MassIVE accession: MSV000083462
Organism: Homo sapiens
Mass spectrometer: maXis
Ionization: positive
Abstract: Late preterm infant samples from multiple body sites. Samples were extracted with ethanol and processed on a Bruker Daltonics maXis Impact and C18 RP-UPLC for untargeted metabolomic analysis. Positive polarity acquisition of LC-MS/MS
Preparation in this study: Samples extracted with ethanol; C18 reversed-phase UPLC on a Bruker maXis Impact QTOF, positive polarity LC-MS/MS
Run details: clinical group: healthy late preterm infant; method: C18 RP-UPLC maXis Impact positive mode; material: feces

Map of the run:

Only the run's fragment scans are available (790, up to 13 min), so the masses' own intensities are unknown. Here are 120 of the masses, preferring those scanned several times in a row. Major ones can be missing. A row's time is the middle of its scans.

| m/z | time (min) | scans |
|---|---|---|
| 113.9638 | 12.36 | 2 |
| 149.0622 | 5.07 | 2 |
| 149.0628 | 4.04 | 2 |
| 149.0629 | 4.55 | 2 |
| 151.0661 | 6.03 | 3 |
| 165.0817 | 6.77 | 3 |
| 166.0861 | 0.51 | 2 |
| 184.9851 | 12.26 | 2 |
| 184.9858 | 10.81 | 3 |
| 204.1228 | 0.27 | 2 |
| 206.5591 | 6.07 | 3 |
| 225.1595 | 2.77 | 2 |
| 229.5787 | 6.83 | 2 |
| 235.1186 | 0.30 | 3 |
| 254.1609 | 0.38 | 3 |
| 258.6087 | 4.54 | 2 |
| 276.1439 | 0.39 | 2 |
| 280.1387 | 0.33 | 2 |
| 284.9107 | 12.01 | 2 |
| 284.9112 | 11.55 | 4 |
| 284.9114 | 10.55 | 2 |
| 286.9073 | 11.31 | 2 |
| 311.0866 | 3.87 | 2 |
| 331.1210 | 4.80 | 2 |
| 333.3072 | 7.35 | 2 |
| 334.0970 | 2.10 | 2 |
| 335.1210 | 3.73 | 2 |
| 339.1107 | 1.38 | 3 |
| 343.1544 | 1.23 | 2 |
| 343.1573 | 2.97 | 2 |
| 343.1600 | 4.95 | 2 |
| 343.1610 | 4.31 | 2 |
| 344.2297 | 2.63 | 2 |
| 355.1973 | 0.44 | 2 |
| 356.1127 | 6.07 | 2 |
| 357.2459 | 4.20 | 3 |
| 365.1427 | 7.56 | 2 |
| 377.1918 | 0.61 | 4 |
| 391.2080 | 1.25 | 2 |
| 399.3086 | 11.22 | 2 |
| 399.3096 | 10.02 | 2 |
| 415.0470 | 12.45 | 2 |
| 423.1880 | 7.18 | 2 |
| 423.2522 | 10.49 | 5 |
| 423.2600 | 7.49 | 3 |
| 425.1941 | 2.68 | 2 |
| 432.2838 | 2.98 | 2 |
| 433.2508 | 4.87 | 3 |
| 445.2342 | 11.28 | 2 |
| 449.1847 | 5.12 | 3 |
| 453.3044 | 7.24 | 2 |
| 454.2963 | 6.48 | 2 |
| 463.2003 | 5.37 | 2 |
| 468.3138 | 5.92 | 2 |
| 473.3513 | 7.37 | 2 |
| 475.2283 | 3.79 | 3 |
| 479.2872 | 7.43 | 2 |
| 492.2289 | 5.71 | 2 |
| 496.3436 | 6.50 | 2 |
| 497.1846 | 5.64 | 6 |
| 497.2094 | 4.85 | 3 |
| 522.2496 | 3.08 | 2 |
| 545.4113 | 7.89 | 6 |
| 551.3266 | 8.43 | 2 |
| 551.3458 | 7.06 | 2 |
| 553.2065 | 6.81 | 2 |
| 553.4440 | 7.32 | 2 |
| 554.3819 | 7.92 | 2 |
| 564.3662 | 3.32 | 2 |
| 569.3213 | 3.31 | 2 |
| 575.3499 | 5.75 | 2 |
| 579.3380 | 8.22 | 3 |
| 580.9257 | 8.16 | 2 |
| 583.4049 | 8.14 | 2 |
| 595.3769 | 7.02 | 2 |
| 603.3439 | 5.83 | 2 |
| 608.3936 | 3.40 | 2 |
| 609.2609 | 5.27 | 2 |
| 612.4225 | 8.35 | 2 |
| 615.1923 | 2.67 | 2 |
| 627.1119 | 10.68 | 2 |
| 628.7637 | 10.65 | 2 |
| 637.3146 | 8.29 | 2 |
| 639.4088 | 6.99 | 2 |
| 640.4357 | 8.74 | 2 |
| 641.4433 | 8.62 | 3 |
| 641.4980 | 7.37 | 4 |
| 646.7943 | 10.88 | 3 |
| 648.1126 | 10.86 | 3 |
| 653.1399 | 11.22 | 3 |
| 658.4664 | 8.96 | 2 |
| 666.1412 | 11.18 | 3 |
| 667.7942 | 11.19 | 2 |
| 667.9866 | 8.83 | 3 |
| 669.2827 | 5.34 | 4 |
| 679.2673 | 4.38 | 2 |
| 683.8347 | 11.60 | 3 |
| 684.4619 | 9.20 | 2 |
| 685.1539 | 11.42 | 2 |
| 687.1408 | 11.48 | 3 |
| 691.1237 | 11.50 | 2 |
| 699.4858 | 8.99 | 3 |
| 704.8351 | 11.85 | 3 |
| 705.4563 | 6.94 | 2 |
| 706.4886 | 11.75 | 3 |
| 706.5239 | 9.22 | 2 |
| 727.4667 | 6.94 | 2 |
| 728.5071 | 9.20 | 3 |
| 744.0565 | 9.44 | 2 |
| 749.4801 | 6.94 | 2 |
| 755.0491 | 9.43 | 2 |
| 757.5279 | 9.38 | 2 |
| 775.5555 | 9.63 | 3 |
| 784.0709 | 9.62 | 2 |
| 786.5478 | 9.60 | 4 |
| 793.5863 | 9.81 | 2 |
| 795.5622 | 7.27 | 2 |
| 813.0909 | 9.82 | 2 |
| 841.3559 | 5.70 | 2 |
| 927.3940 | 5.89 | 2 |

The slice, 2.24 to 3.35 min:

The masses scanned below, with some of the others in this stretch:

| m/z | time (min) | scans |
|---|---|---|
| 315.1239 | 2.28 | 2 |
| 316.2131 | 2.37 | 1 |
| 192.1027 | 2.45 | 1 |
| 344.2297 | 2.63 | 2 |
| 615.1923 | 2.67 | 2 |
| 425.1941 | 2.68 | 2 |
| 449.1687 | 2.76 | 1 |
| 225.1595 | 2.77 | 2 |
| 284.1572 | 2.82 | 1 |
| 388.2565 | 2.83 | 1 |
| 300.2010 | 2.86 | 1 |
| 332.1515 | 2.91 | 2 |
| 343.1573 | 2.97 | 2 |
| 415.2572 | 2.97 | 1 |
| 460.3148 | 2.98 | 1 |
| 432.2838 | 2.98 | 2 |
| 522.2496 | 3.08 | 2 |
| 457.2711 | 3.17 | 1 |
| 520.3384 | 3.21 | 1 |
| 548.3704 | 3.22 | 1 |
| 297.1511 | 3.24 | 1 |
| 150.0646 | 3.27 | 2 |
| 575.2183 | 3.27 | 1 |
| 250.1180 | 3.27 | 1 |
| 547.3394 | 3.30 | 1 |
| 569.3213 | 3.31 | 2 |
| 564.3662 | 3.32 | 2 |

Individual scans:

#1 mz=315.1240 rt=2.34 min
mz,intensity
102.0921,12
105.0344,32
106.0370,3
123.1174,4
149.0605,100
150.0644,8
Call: Likely Diethylene glycol dibenzoate, O=C(OCCOCCOC(=O)c1ccccc1)c1ccccc1 or a close isomer (C18H18O5, [M+H]+). Estimated probability 0.89.
Annotated peaks:
  105.0344 C7H5O+
  149.0605 C9H9O2+
Structure candidates for C18H18O5 [M+H]+, most likely first:
  Diethylene glycol dibenzoate, O=C(OCCOCCOC(=O)c1ccccc1)c1ccccc1: 0.48
  not listed: 0.52

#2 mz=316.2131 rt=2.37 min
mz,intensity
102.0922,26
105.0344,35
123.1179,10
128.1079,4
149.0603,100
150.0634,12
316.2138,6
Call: Likely formula C16H29NO5 ([M+H]+, ion C16H30NO5+). This scan alone may not settle the call. Estimated probability 0.84.
Annotated peaks:
  102.0922 C5H12NO+
  105.0344 C7H5O+
  123.1179 C9H15+
  149.0603 C9H9O2+
  316.2138 C16H30NO5+ (precursor)
Structure candidates for C16H29NO5 [M+H]+, most likely first:
  COC(=O)CCC(=O)OCCN1C(C)(C)CC(O)CC1(C)C: 0.09
  CC1(C)CC(OC(=O)CCCC(=O)O)CC(C)(C)N1CCO (in silico): 0.03
  not listed: 0.88

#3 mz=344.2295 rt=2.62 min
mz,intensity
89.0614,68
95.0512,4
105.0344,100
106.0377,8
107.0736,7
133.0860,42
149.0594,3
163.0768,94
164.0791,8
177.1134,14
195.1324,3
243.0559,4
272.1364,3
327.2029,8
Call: Likely heptaethylene glycol, OCCOCCOCCOCCOCCOCCOCCO (C14H30O8, [M+NH4]+). Estimated probability 0.88.
Annotated peaks:
  89.0614 C4H9O2+
  105.0344 C7H5O+
  133.0860 C6H13O3+
  163.0768 C10H11O2+
  177.1134 C8H17O4+
  327.2029 C14H31O8+ (loss of NH3)
Structure candidates for C14H30O8 [M+NH4]+, most likely first:
  heptaethylene glycol, OCCOCCOCCOCCOCCOCCOCCO: 0.88
  not listed: 0.12

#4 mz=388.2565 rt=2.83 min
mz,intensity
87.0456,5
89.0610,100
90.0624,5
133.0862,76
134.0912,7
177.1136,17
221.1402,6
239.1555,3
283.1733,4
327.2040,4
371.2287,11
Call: Likely Octaethylene glycol, OCCOCCOCCOCCOCCOCCOCCOCCO (C16H34O9, [M+NH4]+). Estimated probability 0.89.
Annotated peaks:
  87.0456 C4H7O2+
  89.0610 C4H9O2+
  133.0862 C6H13O3+
  177.1136 C8H17O4+
  283.1733 C12H27O7+
  371.2287 C16H35O9+ (loss of NH3)
Structure candidates for C16H34O9 [M+NH4]+, most likely first:
  Octaethylene glycol, OCCOCCOCCOCCOCCOCCOCCOCCO: 0.89
  not listed: 0.11

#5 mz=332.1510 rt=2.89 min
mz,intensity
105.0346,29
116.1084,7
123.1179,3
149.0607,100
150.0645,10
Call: Likely Diethylene glycol dibenzoate, O=C(OCCOCCOC(=O)c1ccccc1)c1ccccc1 or a close isomer (C18H18O5, [M+NH4]+). Estimated probability 0.89.
Annotated peaks:
  105.0346 C7H5O+
  149.0607 C9H9O2+
Structure candidates for C18H18O5 [M+NH4]+, most likely first:
  Diethylene glycol dibenzoate, O=C(OCCOCCOC(=O)c1ccccc1)c1ccccc1: 0.45
  not listed: 0.55

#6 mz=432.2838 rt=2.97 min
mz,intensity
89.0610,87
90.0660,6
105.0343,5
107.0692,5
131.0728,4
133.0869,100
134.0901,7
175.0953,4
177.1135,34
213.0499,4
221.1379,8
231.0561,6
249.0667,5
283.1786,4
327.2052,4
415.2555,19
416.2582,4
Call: Likely Nonaethylene glycol, OCCOCCOCCOCCOCCOCCOCCOCCOCCO (C18H38O10, [M+NH4]+). Estimated probability 0.86.
Annotated peaks:
  89.0610 C4H9O2+
  105.0343 C7H5O+
  107.0692 C4H11O3+
  133.0869 C6H13O3+
  177.1135 C8H17O4+
  221.1379 C10H21O5+
  415.2555 C18H39O10+ (loss of NH3)
Structure candidates for C18H38O10 [M+NH4]+, most likely first:
  Nonaethylene glycol, OCCOCCOCCOCCOCCOCCOCCOCCOCCO: 0.86
  not listed: 0.14

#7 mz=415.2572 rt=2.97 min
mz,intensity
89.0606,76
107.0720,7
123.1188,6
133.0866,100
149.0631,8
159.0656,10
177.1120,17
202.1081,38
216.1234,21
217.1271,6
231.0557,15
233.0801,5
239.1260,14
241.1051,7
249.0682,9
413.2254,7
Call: Appears at about the same time as scan 6, and together they fit one molecule, C18H38O10, as [M+NH4]+ there and [M+H]+ here. Likely Nonaethylene glycol, OCCOCCOCCOCCOCCOCCOCCOCCOCCO (C18H38O10, [M+H]+). Estimated probability 0.78. Likely class: Organooxygen compounds.
Annotated peaks:
  89.0606 C4H9O2+
  107.0720 C4H11O3+
  123.1188 C9H15+
  133.0866 C6H13O3+
  159.0656 C7H11O4+
  177.1120 C8H17O4+
Structure candidates for C18H38O10 [M+H]+, most likely first:
  Nonaethylene glycol, OCCOCCOCCOCCOCCOCCOCCOCCOCCO: 0.78
  not listed: 0.22

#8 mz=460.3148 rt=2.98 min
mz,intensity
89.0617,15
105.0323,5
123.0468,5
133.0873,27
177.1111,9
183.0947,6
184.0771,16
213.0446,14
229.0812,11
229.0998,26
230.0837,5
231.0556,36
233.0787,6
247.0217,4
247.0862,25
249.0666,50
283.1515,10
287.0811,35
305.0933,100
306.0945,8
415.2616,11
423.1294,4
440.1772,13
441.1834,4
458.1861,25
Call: Ion formula probably C20H46NO10+. This scan alone may not settle the call. Some main peaks are unassigned, so the spectrum may be mixed.

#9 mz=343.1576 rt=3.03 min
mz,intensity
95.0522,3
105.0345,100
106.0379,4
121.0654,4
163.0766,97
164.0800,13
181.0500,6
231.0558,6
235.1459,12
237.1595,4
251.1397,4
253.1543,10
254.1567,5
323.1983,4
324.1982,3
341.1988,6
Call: Tentatively Di(propylene glycol) dibenzoate, CC(COCC(C)OC(=O)c1ccccc1)OC(=O)c1ccccc1 or a related isomer (C20H22O5, [M+H]+). This scan alone may not settle the call. Estimated probability 0.54.
Annotated peaks:
  105.0345 C7H5O+
  163.0766 C10H11O2+
  181.0500 C9H9O4+
Structure candidates for C20H22O5 [M+H]+, most likely first:
  Di(propylene glycol) dibenzoate, CC(COCC(C)OC(=O)c1ccccc1)OC(=O)c1ccccc1: 0.38
  3-(3-benzoyloxypropoxy)propyl benzoate, O=C(OCCCOCCCOC(=O)c1ccccc1)c1ccccc1: 0.11
  2-(2-benzoyloxypropoxy)propyl benzoate, CC(COC(=O)c1ccccc1)OCC(C)OC(=O)c1ccccc1: 0.10
  3-(2-benzoyloxypropoxy)propyl benzoate, CC(COCCCOC(=O)c1ccccc1)OC(=O)c1ccccc1: 0.03
  not listed: 0.38

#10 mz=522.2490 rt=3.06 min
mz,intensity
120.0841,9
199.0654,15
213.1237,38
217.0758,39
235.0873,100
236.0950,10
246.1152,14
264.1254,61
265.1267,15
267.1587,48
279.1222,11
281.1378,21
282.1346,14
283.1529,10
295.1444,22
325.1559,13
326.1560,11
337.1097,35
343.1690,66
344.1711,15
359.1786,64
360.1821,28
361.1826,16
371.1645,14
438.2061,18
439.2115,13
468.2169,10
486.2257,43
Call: Likely formula C25H35N3O9 ([M+H]+, ion C25H36N3O9+). This scan alone may not settle the call. Estimated probability 0.77.
Annotated peaks:
  213.1237 C10H17N2O3+
  217.0758 C15H9N2+
  235.0873 C15H11N2O+
  246.1152 C14H16NO3+
  264.1254 C14H18NO4+
  282.1346 C14H20NO5+
  295.1444 C18H19N2O2+
  325.1559 C19H21N2O3+
  438.2061 C24H28N3O5+
  439.2115 C21H31N2O8+ (loss of C4H5NO)
  468.2169 C25H30N3O6+ (loss of 3 H2O)
  486.2257 C25H32N3O7+ (loss of 2 H2O)
Structure candidates for C25H35N3O9 [M+H]+, most likely first:
  O=C(CNC(Cc1ccccc1)C(=O)N1CCCC1C(=O)N1CCCC1C(=O)O)C(O)C(O)C(O)CO (in silico): 0.10
  O=C(O)C1CCCN1C(=O)C1CCCN1C(=O)C(Cc1ccccc1)NCC1(O)OC(CO)C(O)C1O (in silico): 0.03
  not listed: 0.87

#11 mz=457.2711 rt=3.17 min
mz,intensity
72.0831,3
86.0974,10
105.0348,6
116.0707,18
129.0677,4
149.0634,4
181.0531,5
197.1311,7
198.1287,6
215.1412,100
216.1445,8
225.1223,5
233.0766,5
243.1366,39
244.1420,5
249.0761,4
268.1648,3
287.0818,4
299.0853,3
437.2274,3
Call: Likely formula C21H36N4O7 ([M+H]+, ion C21H37N4O7+). This scan alone may not settle the call. Estimated probability 0.73.
Annotated peaks:
  86.0974 C5H12N+
  105.0348 C7H5O+
  116.0707 C5H10NO2+
  198.1287 C14H16N+
  215.1412 C10H19N2O3+
  233.0766 C8H13N2O6+
Structure candidates for C21H36N4O7 [M+H]+, most likely first:
  CCC(C)C(NC(=O)C(N)CCC(=O)O)C(=O)NC(C(=O)N1CCCC1C(=O)O)C(C)C (in silico): 0.05
  CC(C)CC(NC(=O)C(N)CCC(=O)O)C(=O)NC(C(=O)N1CCCC1C(=O)O)C(C)C (in silico): 0.05
  not listed: 0.90

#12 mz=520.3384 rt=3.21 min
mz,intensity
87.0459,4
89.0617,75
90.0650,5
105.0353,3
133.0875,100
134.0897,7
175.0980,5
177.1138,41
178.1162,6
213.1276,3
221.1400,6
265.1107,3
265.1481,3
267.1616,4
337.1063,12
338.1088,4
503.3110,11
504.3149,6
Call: Likely undecaethylene glycol, OCCOCCOCCOCCOCCOCCOCCOCCOCCOCCOCCO (C22H46O12, [M+NH4]+). Estimated probability 0.84.
Annotated peaks:
  87.0459 C4H7O2+
  89.0617 C4H9O2+
  133.0875 C6H13O3+
  175.0980 C8H15O4+
  177.1138 C8H17O4+
  221.1400 C10H21O5+
  267.1616 C15H23O4+
  503.3110 C22H47O12+ (loss of NH3)
Structure candidates for C22H46O12 [M+NH4]+, most likely first:
  undecaethylene glycol, OCCOCCOCCOCCOCCOCCOCCOCCOCCOCCOCCO: 0.84
  not listed: 0.16

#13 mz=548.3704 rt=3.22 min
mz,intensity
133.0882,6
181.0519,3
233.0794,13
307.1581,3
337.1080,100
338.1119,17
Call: Ion formula probably C24H54NO12+. This scan alone may not settle the call. Some main peaks are unassigned, so the spectrum may be mixed.

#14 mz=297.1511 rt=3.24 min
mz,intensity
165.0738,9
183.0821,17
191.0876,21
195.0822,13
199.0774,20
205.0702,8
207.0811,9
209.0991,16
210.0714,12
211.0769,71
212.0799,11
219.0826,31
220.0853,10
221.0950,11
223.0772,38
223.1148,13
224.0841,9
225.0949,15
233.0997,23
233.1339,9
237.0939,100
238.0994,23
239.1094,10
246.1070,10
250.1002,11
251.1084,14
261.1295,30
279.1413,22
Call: Reads as metal adduct ion. Estimated probability 0.77.

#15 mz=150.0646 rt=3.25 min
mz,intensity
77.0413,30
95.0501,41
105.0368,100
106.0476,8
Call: Likely formula C7H7N3O ([M+H]+, ion C7H8N3O+). Some main peaks are unassigned, so the spectrum may be mixed.

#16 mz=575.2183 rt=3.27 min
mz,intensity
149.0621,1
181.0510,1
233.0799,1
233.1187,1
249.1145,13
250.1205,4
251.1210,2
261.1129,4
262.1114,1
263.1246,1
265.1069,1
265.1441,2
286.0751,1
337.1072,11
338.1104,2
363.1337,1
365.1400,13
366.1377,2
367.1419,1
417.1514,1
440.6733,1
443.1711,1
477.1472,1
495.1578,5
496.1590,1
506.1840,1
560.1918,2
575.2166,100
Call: Likely Lyoniside, COc1cc(C2c3c(cc(OC)c(O)c3OC)CC(CO)C2COC2OCC(O)C(O)C2O)cc(OC)c1O or a close isomer (C27H36O12, [M+Na]+). Estimated probability 0.87.
Annotated peaks:
  149.0621 C9H9O2+
  181.0510 C9H9O4+
  233.1187 C14H17O3+
  249.1145 C14H17O4+
  263.1246 C13H20NaO4+
  337.1072 C18H18NaO5+
  495.1578 C23H27O12+ (loss of C4H9Na)
  575.2166 C27H36NaO12+ (precursor)
Structure candidates for C27H36O12 [M+Na]+, most likely first:
  Lyoniside, COc1cc(C2c3c(cc(OC)c(O)c3OC)CC(CO)C2COC2OCC(O)C(O)C2O)cc(OC)c1O: 0.42
  not listed: 0.58

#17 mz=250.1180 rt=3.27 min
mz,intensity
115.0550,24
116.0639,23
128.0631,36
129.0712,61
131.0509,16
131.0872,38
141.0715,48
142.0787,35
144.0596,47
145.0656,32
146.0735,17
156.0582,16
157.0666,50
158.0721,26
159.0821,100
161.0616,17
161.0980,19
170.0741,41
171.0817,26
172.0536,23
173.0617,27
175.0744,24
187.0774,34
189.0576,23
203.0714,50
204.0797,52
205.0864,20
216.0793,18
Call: Ion formula probably C14H17O4+. The selected precursor is its M+1 isotope peak. Estimated probability 0.80.

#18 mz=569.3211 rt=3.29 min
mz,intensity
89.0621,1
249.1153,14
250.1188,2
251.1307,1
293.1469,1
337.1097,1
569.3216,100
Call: [M+Na]+ of C24H50O13; best candidate, uncertain: dodecaethylene glycol, OCCOCCOCCOCCOCCOCCOCCOCCOCCOCCOCCOCCO. This ion alone may not settle the call. Estimated probability 0.67.
Annotated peaks:
  249.1153 C14H17O4+
  569.3216 C24H50NaO13+ (precursor)

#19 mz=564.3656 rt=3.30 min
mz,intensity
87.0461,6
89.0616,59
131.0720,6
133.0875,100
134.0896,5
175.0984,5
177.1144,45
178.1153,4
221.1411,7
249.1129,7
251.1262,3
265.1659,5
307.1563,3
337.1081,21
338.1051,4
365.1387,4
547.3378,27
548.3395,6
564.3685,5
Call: Comes out with scan 18, and the two masses fit one molecule, C24H50O13, as [M+Na]+ there and [M+NH4]+ here. [M+NH4]+ of C24H50O13: dodecaethylene glycol, OCCOCCOCCOCCOCCOCCOCCOCCOCCOCCOCCOCCO. Estimated probability 0.94.
Annotated peaks:
  87.0461 C4H7O2+
  89.0616 C4H9O2+
  131.0720 C6H11O3+
  133.0875 C6H13O3+
  175.0984 C8H15O4+
  177.1144 C8H17O4+
  221.1411 C10H21O5+
  249.1129 C14H17O4+
  265.1659 C12H25O6+
  547.3378 C24H51O13+ (loss of NH3)
Structure candidates for C24H50O13 [M+NH4]+, most likely first:
  dodecaethylene glycol, OCCOCCOCCOCCOCCOCCOCCOCCOCCOCCOCCOCCO: 0.94
  not listed: 0.06

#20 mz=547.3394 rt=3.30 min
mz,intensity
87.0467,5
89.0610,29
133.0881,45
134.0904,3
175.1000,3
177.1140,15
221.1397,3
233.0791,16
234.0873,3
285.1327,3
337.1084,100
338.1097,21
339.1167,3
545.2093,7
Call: Comes out with scan 19, and together they fit one molecule, C24H50O13, as [M+NH4]+ there and [M+H]+ here. The ion is then C24H51O13+.

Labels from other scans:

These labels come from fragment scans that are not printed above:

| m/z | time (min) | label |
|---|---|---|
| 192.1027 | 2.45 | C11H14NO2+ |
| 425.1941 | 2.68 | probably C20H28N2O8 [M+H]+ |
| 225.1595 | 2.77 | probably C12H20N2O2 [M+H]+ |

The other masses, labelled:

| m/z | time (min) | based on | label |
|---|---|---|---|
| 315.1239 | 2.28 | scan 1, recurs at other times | likely Diethylene glycol dibenzoate or an isomer, C18H18O5 [M+H]+, usually a lab contaminant (perhaps background, or a peak's tail) |
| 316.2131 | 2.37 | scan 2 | probably C16H29NO5 [M+H]+ |
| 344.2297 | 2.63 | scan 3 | likely heptaethylene glycol, C14H30O8 [M+NH4]+, usually a lab contaminant |
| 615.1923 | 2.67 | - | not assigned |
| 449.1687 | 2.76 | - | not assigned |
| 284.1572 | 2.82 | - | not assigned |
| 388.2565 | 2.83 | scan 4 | likely Octaethylene glycol, C16H34O9 [M+NH4]+, usually a lab contaminant |
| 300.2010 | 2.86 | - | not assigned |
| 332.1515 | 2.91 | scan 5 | likely Diethylene glycol dibenzoate or an isomer, C18H18O5 [M+NH4]+, usually a lab contaminant |
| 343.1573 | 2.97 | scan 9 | tentatively Di(propylene glycol) dibenzoate or an isomer, C20H22O5 [M+H]+, usually a lab contaminant |
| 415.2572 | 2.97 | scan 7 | likely Nonaethylene glycol, C18H38O10 [M+H]+, usually a lab contaminant |
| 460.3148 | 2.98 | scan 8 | tentatively C20H46NO10+ (the spectrum may be mixed) |
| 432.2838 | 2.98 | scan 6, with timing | probably [M+NH4]+ of the molecule that gives 415.2572 (likely Nonaethylene glycol), usually a lab contaminant |
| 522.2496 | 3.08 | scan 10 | probably C25H35N3O9 [M+H]+ |
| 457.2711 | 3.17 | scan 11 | probably C21H36N4O7 [M+H]+ |
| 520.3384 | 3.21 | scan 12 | likely undecaethylene glycol, C22H46O12 [M+NH4]+, usually a lab contaminant |
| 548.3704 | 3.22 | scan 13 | tentatively C24H54NO12+ (the spectrum may be mixed) |
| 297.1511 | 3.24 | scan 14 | probably a metal adduct ion |
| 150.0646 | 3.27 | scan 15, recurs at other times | probably C7H7N3O [M+H]+ (the spectrum may be mixed) (perhaps background, or a peak's tail) |
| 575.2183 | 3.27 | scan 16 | likely Lyoniside or an isomer, C27H36O12 [M+Na]+ |
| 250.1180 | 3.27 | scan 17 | perhaps an isotope peak of C14H17O4+ |
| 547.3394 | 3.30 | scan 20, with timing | probably [M+H]+ of the molecule that gives 564.3662 (dodecaethylene glycol), usually a lab contaminant |
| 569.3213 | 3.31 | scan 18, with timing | probably [M+Na]+ of the molecule that gives 564.3662 (dodecaethylene glycol), usually a lab contaminant |
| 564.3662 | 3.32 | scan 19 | dodecaethylene glycol, C24H50O13 [M+NH4]+, usually a lab contaminant |

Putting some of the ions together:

- At 2.97 min, 2 masses probably come from one molecule, likely Nonaethylene glycol (C18H38O10), usually a lab contaminant: 415.2572 [M+H]+ and 432.2838 [M+NH4]+.
- At 3.32 min, 3 masses probably come from one molecule, dodecaethylene glycol (C24H50O13), usually a lab contaminant: 564.3662 [M+NH4]+, 547.3394 [M+H]+ and 569.3213 [M+Na]+.